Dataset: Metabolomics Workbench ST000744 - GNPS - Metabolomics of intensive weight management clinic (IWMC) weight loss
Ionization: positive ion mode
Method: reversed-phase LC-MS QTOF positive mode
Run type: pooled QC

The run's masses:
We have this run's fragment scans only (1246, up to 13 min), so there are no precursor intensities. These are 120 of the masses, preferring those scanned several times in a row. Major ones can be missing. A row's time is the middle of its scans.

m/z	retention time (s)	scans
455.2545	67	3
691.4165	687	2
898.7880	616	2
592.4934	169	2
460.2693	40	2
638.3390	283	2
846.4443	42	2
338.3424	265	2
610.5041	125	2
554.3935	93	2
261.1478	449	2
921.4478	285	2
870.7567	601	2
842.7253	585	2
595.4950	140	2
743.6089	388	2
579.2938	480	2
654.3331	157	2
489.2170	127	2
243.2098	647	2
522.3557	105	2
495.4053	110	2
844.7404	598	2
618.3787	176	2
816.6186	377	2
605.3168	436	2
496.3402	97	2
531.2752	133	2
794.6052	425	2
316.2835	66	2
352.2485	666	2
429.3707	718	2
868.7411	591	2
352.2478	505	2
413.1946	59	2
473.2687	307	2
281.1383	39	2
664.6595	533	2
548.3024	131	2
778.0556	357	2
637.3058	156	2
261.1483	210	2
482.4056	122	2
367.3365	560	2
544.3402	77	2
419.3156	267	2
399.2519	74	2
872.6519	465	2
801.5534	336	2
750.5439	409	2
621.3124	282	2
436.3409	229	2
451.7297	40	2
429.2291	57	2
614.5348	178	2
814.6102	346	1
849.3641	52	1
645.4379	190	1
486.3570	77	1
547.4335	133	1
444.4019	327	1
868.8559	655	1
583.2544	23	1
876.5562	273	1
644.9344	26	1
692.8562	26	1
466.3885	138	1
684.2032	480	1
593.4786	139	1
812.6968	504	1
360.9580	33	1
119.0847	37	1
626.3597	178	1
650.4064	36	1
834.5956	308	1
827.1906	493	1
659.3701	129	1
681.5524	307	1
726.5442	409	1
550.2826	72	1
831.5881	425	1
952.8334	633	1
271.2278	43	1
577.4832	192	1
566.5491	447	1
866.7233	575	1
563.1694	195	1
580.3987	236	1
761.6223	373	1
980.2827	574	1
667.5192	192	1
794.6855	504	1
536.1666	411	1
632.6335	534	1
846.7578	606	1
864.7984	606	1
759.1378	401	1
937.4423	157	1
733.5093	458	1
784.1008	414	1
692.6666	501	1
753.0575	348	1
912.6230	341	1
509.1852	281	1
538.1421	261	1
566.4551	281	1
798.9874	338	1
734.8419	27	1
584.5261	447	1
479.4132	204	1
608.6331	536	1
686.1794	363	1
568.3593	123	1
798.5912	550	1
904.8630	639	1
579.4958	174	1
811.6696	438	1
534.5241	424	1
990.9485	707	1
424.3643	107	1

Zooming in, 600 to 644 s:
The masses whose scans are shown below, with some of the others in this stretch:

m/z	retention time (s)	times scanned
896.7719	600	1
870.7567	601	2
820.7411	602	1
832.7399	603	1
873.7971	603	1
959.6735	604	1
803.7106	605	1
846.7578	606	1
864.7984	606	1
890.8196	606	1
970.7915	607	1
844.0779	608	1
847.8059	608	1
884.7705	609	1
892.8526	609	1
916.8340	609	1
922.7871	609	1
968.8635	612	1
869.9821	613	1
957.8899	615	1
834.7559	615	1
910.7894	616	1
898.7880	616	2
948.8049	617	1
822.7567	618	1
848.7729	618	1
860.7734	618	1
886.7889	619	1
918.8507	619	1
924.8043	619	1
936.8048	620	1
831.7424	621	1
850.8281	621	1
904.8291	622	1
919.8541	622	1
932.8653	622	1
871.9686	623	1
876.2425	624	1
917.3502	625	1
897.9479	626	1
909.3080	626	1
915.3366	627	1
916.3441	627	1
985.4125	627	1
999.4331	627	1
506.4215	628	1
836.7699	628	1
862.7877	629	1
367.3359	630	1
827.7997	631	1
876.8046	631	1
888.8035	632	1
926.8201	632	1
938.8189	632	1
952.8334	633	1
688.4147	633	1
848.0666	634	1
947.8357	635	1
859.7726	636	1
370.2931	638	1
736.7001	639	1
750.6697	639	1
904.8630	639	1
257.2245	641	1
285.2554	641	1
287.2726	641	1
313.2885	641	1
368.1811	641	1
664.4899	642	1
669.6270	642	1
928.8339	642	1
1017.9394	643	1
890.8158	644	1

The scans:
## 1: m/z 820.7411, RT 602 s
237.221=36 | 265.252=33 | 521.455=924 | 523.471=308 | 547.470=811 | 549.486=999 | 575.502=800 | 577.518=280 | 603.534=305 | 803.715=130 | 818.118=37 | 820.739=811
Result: Lipid: TG 48:2 (C51H94O6, [M+NH4]+).
Peaks: 820.739 = precursor; 803.715 = C51H95O6+; 603.534 = C39H71O4+; 577.518 = C37H69O4+; 575.502 = C37H67O4+; 549.486 = C35H65O4+; 547.470 = C35H63O4+; 523.471 = C33H63O4+; 521.455 = C33H61O4+

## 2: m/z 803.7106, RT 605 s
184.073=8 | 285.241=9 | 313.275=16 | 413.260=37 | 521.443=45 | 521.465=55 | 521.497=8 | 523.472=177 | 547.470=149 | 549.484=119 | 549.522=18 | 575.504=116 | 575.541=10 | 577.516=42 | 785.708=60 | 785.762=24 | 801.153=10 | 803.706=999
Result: Comes out with scan 1, and together they fit one molecule, C51H94O6, as [M+NH4]+ there and [M+H]+ here. The ion is then C51H95O6+.
Peaks: 803.706 = precursor; 577.516 = C37H69O4+; 575.541 = C38H71O3+; 575.504 = C37H67O4+; 549.522 = C36H69O3+; 549.484 = C35H65O4+; 547.470 = C35H63O4+; 523.472 = C33H63O4+; 285.241 = C17H33O3+

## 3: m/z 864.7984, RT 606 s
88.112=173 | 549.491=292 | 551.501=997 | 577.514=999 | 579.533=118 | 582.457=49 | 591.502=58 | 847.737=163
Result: Best ion formula, uncertain: C54H106NO6+. (p = 0.90). Likely class: Glycerolipids. A better scan would help confirm this.
Peaks: 579.533 = C37H71O4+; 577.514 = C37H69O4+; 551.501 = C35H67O4+

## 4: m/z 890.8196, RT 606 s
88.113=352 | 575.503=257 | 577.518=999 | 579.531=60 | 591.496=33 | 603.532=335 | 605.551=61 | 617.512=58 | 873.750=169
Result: Ion formula C56H108NO6+; adduct and structure open. (p = 1.00). Likely class: Glycerolipids.
Peaks: 605.551 = C39H73O4+; 603.532 = C39H71O4+; 579.531 = C37H71O4+; 577.518 = C37H69O4+; 575.503 = C37H67O4+

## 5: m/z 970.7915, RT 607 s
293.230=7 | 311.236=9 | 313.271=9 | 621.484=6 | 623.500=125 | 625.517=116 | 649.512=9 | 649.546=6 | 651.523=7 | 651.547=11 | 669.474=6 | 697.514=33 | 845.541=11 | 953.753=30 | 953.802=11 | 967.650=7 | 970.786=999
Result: Best ion formula, uncertain: C61H105NNaO6+. This ion alone may not settle the call. (p = 0.65).
Peaks: 970.786 = precursor; 953.753 = C61H102NaO6+; 697.514 = C45H70NaO4+; 651.547 = C45H72NaO+; 649.512 = C41H70NaO4+; 313.271 = C19H37O3+; 311.236 = C22H31O+; 293.230 = C15H33O5+

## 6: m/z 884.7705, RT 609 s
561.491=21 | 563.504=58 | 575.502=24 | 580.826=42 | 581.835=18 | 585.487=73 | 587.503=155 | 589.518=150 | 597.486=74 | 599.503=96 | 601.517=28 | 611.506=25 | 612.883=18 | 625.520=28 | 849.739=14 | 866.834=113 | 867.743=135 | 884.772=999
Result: triacylglycerol; TG 53:5; C56H98O6; [M+NH4]+.
Peaks: 884.772 = precursor; 867.743 = C56H99O6+; 625.520 = C41H69O4+; 601.517 = C39H69O4+; 599.503 = C39H67O4+; 597.486 = C39H65O4+; 589.518 = C38H69O4+; 587.503 = C38H67O4+; 585.487 = C38H65O4+; 575.502 = C37H67O4+; 563.504 = C36H67O4+

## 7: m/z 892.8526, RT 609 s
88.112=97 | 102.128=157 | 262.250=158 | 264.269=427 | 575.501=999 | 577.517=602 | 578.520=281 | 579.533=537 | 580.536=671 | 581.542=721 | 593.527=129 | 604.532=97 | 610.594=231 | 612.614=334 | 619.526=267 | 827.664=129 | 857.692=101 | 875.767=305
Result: Small ions: 102.128 C6H16N+, 88.112 C5H14N+. No confident formula. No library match.

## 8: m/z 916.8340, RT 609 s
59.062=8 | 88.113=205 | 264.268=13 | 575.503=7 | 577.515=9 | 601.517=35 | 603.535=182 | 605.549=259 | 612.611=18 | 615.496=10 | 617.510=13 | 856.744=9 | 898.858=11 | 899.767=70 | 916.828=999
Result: Ion formula C58H110NO6+; adduct and structure open. (p = 0.95). Likely class: Glycerolipids.
Peaks: 916.828 = precursor; 617.510 = C39H69O5+; 605.549 = C39H73O4+; 603.535 = C39H71O4+; 601.517 = C39H69O4+; 264.268 = C18H34N+

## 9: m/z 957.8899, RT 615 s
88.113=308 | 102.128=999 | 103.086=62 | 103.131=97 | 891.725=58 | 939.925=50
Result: Small ions: 103.086 C4H11N2O+, 102.128 C6H16N+, 88.113 C5H14N+. No confident formula. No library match.

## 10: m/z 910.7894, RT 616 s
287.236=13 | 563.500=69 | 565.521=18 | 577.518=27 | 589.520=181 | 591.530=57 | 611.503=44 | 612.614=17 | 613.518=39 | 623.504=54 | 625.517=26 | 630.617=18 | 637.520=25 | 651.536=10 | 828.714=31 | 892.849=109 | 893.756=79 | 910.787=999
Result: triacylglycerol; TG 55:6; C58H100O6; [M+NH4]+.
Peaks: 910.787 = precursor; 893.756 = C58H101O6+; 828.714 = C53H96O6+•; 651.536 = C43H71O4+; 637.520 = C42H69O4+; 630.617 = C42H80NO2+; 625.517 = C41H69O4+; 623.504 = C41H67O4+; 613.518 = C40H69O4+; 611.503 = C40H67O4+; 591.530 = C38H71O4+; 589.520 = C38H69O4+; 577.518 = C37H69O4+; 563.500 = C36H67O4+; 287.236 = C20H31O+

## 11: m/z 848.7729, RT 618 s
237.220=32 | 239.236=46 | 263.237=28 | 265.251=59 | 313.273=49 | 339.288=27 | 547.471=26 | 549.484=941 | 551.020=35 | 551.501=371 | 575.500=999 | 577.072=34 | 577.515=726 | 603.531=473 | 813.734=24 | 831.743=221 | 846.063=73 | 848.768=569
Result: [M+NH4]+ of TG 50:2, C53H98O6 (rule-based lipid annotation).
Peaks: 848.768 = precursor; 831.743 = C53H99O6+; 603.531 = C39H71O4+; 577.515 = C37H69O4+; 575.500 = C37H67O4+; 551.501 = C35H67O4+; 549.484 = C35H65O4+; 313.273 = C19H37O3+; 265.251 = C18H33O+; 239.236 = C16H31O+

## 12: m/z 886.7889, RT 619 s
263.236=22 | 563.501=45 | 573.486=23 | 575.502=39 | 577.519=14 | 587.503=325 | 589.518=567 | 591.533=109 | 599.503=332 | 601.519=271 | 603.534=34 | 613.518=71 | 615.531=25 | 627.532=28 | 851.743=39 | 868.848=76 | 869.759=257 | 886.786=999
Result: Level 3: TG 53:4 | C56H100O6 | [M+NH4]+. Sum composition; the individual chains are not resolved.
Peaks: 886.786 = precursor; 869.759 = C56H101O6+; 851.743 = C56H99O5+; 627.532 = C41H71O4+; 615.531 = C40H71O4+; 613.518 = C40H69O4+; 603.534 = C39H71O4+; 601.519 = C39H69O4+; 599.503 = C39H67O4+; 591.533 = C38H71O4+; 589.518 = C38H69O4+; 587.503 = C38H67O4+; 575.502 = C37H67O4+; 573.486 = C37H65O4+; 563.501 = C36H67O4+

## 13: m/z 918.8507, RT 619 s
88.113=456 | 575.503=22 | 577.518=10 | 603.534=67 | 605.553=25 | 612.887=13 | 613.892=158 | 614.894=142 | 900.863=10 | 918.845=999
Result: Best ion formula, uncertain: C58H112NO6+.

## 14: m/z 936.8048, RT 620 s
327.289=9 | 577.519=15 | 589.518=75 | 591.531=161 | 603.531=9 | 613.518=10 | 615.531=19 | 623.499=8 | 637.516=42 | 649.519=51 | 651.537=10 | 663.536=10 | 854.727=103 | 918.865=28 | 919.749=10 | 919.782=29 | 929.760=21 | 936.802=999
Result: Level 3: TG 57:7 | C60H102O6 | [M+NH4]+.
Peaks: 936.802 = precursor; 663.536 = C44H71O4+; 651.537 = C43H71O4+; 649.519 = C43H69O4+; 637.516 = C42H69O4+; 623.499 = C41H67O4+; 615.531 = C40H71O4+; 613.518 = C40H69O4+; 603.531 = C39H71O4+; 591.531 = C38H71O4+; 589.518 = C38H69O4+; 577.519 = C37H69O4+; 327.289 = C20H39O3+

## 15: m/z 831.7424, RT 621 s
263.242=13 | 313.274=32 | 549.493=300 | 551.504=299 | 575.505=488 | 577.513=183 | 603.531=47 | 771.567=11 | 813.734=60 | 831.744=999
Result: Elutes with scan 11, and the two masses fit one molecule, C53H98O6, as [M+NH4]+ there and [M+H]+ here. So this ion is probably C53H99O6+.
Peaks: 831.744 = precursor; 813.734 = C53H97O5+; 603.531 = C39H71O4+; 575.505 = C37H67O4+; 551.504 = C35H67O4+; 313.274 = C19H37O3+

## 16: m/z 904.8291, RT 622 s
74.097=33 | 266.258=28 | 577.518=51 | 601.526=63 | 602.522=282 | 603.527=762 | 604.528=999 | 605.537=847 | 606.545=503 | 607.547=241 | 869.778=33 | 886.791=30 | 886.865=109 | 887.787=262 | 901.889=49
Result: Ion formula C57H110NO6+; adduct and structure open. (p = 0.94). Likely class: Glycerolipids.
Peaks: 606.545 = C38H72NO4+; 605.537 = C38H71NO4+•; 604.528 = C38H70NO4+; 602.522 = C39H70O4+•; 577.518 = C37H69O4+

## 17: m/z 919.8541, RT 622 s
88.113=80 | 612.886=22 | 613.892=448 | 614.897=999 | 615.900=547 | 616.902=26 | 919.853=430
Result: Best ion formula, uncertain: C58H112NO6+. The selected precursor is its M+1 isotope peak.

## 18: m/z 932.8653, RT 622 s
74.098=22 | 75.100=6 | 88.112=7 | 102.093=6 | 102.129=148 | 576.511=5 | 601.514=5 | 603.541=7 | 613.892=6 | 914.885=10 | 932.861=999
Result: Best ion formula, uncertain: C59H114NO6+. The call may need more than this one scan.

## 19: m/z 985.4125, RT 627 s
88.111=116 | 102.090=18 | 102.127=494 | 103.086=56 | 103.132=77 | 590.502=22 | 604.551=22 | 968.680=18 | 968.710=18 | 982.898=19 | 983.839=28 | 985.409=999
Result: Small ions: 103.086 C4H11N2O+, 102.127 C6H16N+, 88.111 C5H14N+. No confident formula. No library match.

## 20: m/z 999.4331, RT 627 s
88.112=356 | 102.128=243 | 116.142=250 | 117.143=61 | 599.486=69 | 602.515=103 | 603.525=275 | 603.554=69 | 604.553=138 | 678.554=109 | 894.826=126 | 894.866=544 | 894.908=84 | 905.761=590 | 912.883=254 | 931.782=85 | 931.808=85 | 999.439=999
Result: Small ions: 102.128 C6H16N+, 88.112 C5H14N+. No confident formula. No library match.

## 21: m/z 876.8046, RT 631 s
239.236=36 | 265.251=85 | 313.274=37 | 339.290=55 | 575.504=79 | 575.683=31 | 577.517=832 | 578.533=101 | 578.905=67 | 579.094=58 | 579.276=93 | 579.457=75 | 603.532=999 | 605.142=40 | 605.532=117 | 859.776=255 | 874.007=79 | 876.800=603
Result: triacylglycerol; TG 52:2; C55H102O6; [M+NH4]+.
Peaks: 876.800 = precursor; 859.776 = C55H103O6+; 603.532 = C39H71O4+; 577.517 = C37H69O4+; 575.504 = C37H67O4+; 339.290 = C21H39O3+; 265.251 = C18H33O+

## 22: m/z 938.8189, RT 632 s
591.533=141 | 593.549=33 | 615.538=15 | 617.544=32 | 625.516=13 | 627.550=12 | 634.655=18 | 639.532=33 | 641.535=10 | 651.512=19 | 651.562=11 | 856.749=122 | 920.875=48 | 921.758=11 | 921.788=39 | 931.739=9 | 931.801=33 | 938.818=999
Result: triacylglycerol; TG 57:6; C60H104O6; [M+NH4]+.
Peaks: 938.818 = precursor; 921.788 = C60H105O6+; 639.532 = C42H71O4+; 625.516 = C41H69O4+; 593.549 = C38H73O4+; 591.533 = C38H71O4+

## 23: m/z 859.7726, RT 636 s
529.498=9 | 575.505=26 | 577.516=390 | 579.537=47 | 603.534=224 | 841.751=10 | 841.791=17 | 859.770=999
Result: Comes out with scan 21, and together they fit one molecule, C55H102O6, as [M+NH4]+ there and [M+H]+ here. So this ion is probably C55H103O6+.
Peaks: 859.770 = precursor; 603.534 = C39H71O4+; 577.516 = C37H69O4+; 575.505 = C37H67O4+

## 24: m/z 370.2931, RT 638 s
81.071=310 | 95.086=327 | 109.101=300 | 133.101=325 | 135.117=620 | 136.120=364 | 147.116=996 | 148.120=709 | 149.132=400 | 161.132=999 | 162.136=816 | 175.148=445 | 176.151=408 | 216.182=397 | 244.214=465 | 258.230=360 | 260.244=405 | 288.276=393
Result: Small ions: 161.132 C12H17+, 149.132 C11H17+, 147.116 C11H15+, 135.117 C10H15+, 133.101 C10H13+, 109.101 C8H13+. No confident formula. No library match.

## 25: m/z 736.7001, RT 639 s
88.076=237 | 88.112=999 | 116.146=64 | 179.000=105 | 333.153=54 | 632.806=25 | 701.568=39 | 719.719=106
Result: Best ion formula, uncertain: C50H90NO2+. A better scan would help confirm this. (p = 0.83).
Peaks: 88.112 = C5H14N+; 88.076 = C4H10NO+

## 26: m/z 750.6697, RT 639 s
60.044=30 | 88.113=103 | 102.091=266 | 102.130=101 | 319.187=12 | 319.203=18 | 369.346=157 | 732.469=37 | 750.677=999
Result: Small ions: 88.113 C5H14N+, 60.044 C2H6NO+. No confident formula. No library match.

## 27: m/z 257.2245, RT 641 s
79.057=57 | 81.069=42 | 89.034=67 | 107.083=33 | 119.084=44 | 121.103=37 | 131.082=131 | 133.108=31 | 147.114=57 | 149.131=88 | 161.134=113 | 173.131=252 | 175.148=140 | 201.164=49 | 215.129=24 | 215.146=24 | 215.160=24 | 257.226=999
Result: Small ions: 81.069 C6H9+. No confident formula. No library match.

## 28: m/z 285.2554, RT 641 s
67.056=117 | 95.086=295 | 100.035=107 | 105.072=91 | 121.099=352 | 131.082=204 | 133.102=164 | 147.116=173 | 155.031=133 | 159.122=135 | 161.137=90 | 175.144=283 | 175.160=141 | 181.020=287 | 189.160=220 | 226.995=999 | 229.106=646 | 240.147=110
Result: Small ions: 147.116 C11H15+, 95.086 C7H11+. No confident formula. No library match.

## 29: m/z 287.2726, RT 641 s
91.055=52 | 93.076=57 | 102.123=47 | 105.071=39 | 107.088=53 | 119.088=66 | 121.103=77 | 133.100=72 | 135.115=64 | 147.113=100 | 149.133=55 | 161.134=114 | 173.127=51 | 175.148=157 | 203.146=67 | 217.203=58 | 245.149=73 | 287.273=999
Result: Best ion formula, uncertain: C21H35+.

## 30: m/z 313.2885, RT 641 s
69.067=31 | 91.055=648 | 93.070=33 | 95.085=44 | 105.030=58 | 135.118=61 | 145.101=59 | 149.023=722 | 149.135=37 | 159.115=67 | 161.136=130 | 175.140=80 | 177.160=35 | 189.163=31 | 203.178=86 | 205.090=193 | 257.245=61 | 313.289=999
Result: Small ions: 145.101 C11H13+, 95.085 C7H11+, 91.055 C7H7+. Possible markers: 91.055 (benzyl or tropylium). No confident formula. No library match.

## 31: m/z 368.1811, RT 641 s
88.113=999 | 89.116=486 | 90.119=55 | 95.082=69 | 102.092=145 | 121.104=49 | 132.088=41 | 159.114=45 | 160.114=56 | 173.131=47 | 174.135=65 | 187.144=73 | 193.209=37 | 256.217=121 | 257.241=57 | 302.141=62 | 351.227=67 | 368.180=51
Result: Small ions: 102.092 C5H12NO+, 88.113 C5H14N+. No confident formula. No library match.

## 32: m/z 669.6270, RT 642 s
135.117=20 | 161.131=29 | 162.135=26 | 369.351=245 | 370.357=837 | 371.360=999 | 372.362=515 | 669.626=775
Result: Tentative formulas, best first: C44H81N2O2+ 0.16. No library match.

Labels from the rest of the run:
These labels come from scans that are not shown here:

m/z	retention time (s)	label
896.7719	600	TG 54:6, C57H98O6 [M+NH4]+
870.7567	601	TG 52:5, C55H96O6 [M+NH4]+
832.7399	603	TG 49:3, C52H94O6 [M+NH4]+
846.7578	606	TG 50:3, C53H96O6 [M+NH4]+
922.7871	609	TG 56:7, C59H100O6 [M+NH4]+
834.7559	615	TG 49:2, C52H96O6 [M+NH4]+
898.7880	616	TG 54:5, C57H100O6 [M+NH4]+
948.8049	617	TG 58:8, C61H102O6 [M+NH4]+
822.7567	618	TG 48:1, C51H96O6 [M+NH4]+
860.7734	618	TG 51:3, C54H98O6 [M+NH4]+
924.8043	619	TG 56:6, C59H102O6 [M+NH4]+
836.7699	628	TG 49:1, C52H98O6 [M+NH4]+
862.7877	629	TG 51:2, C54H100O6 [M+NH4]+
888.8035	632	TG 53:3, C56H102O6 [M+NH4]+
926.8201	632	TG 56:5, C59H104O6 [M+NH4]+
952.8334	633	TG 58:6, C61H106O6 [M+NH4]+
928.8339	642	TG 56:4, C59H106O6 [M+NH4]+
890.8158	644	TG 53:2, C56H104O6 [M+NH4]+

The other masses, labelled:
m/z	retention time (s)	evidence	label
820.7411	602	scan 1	TG 48:2, C51H94O6 [M+NH4]+
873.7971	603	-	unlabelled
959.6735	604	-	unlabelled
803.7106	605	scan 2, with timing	probably [M+H]+ of the molecule that gives 820.7411 (TG 48:2)
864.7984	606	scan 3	tentatively C54H106NO6+
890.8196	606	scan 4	C56H108NO6+
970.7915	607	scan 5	tentatively C61H105NNaO6+
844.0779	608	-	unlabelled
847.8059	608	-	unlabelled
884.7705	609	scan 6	TG 53:5, C56H98O6 [M+NH4]+
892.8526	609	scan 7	unlabelled
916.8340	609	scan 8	C58H110NO6+
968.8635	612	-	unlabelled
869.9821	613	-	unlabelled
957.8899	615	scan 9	unlabelled
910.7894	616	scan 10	TG 55:6, C58H100O6 [M+NH4]+
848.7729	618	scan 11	TG 50:2, C53H98O6 [M+NH4]+
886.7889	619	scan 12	TG 53:4, C56H100O6 [M+NH4]+
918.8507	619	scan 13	tentatively C58H112NO6+
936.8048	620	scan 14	TG 57:7, C60H102O6 [M+NH4]+
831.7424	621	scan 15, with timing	probably [M+H]+ of the molecule that gives 848.7729 (TG 50:2)
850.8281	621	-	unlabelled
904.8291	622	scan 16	C57H110NO6+
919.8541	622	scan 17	perhaps an isotope peak of C58H112NO6+
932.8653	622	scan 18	tentatively C59H114NO6+
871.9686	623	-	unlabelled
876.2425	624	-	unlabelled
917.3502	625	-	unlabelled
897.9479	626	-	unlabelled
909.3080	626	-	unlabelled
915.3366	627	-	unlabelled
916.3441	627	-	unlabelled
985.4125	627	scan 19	unlabelled
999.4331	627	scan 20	unlabelled
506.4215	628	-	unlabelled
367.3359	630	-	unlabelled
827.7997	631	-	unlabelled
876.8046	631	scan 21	TG 52:2, C55H102O6 [M+NH4]+
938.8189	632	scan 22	TG 57:6, C60H104O6 [M+NH4]+
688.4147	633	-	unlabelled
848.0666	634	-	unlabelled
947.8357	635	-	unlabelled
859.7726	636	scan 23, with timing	probably [M+H]+ of the molecule that gives 876.8046 (TG 52:2)
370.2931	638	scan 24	unlabelled
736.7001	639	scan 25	tentatively C50H90NO2+
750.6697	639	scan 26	unlabelled
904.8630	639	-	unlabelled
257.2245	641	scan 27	unlabelled
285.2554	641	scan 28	unlabelled
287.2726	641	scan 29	tentatively C21H35+
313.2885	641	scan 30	unlabelled
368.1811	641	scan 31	unlabelled
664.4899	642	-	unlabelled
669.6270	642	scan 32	unlabelled
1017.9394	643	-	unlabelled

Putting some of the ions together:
- At 602 s, 2 masses probably come from one molecule, TG 48:2 (C51H94O6): 820.7411 [M+NH4]+ and 803.7106 [M+H]+.
- At 618 s, 2 masses probably come from one molecule, TG 50:2 (C53H98O6): 848.7729 [M+NH4]+ and 831.7424 [M+H]+.
- At 631 s, 2 masses probably come from one molecule, TG 52:2 (C55H102O6): 876.8046 [M+NH4]+ and 859.7726 [M+H]+.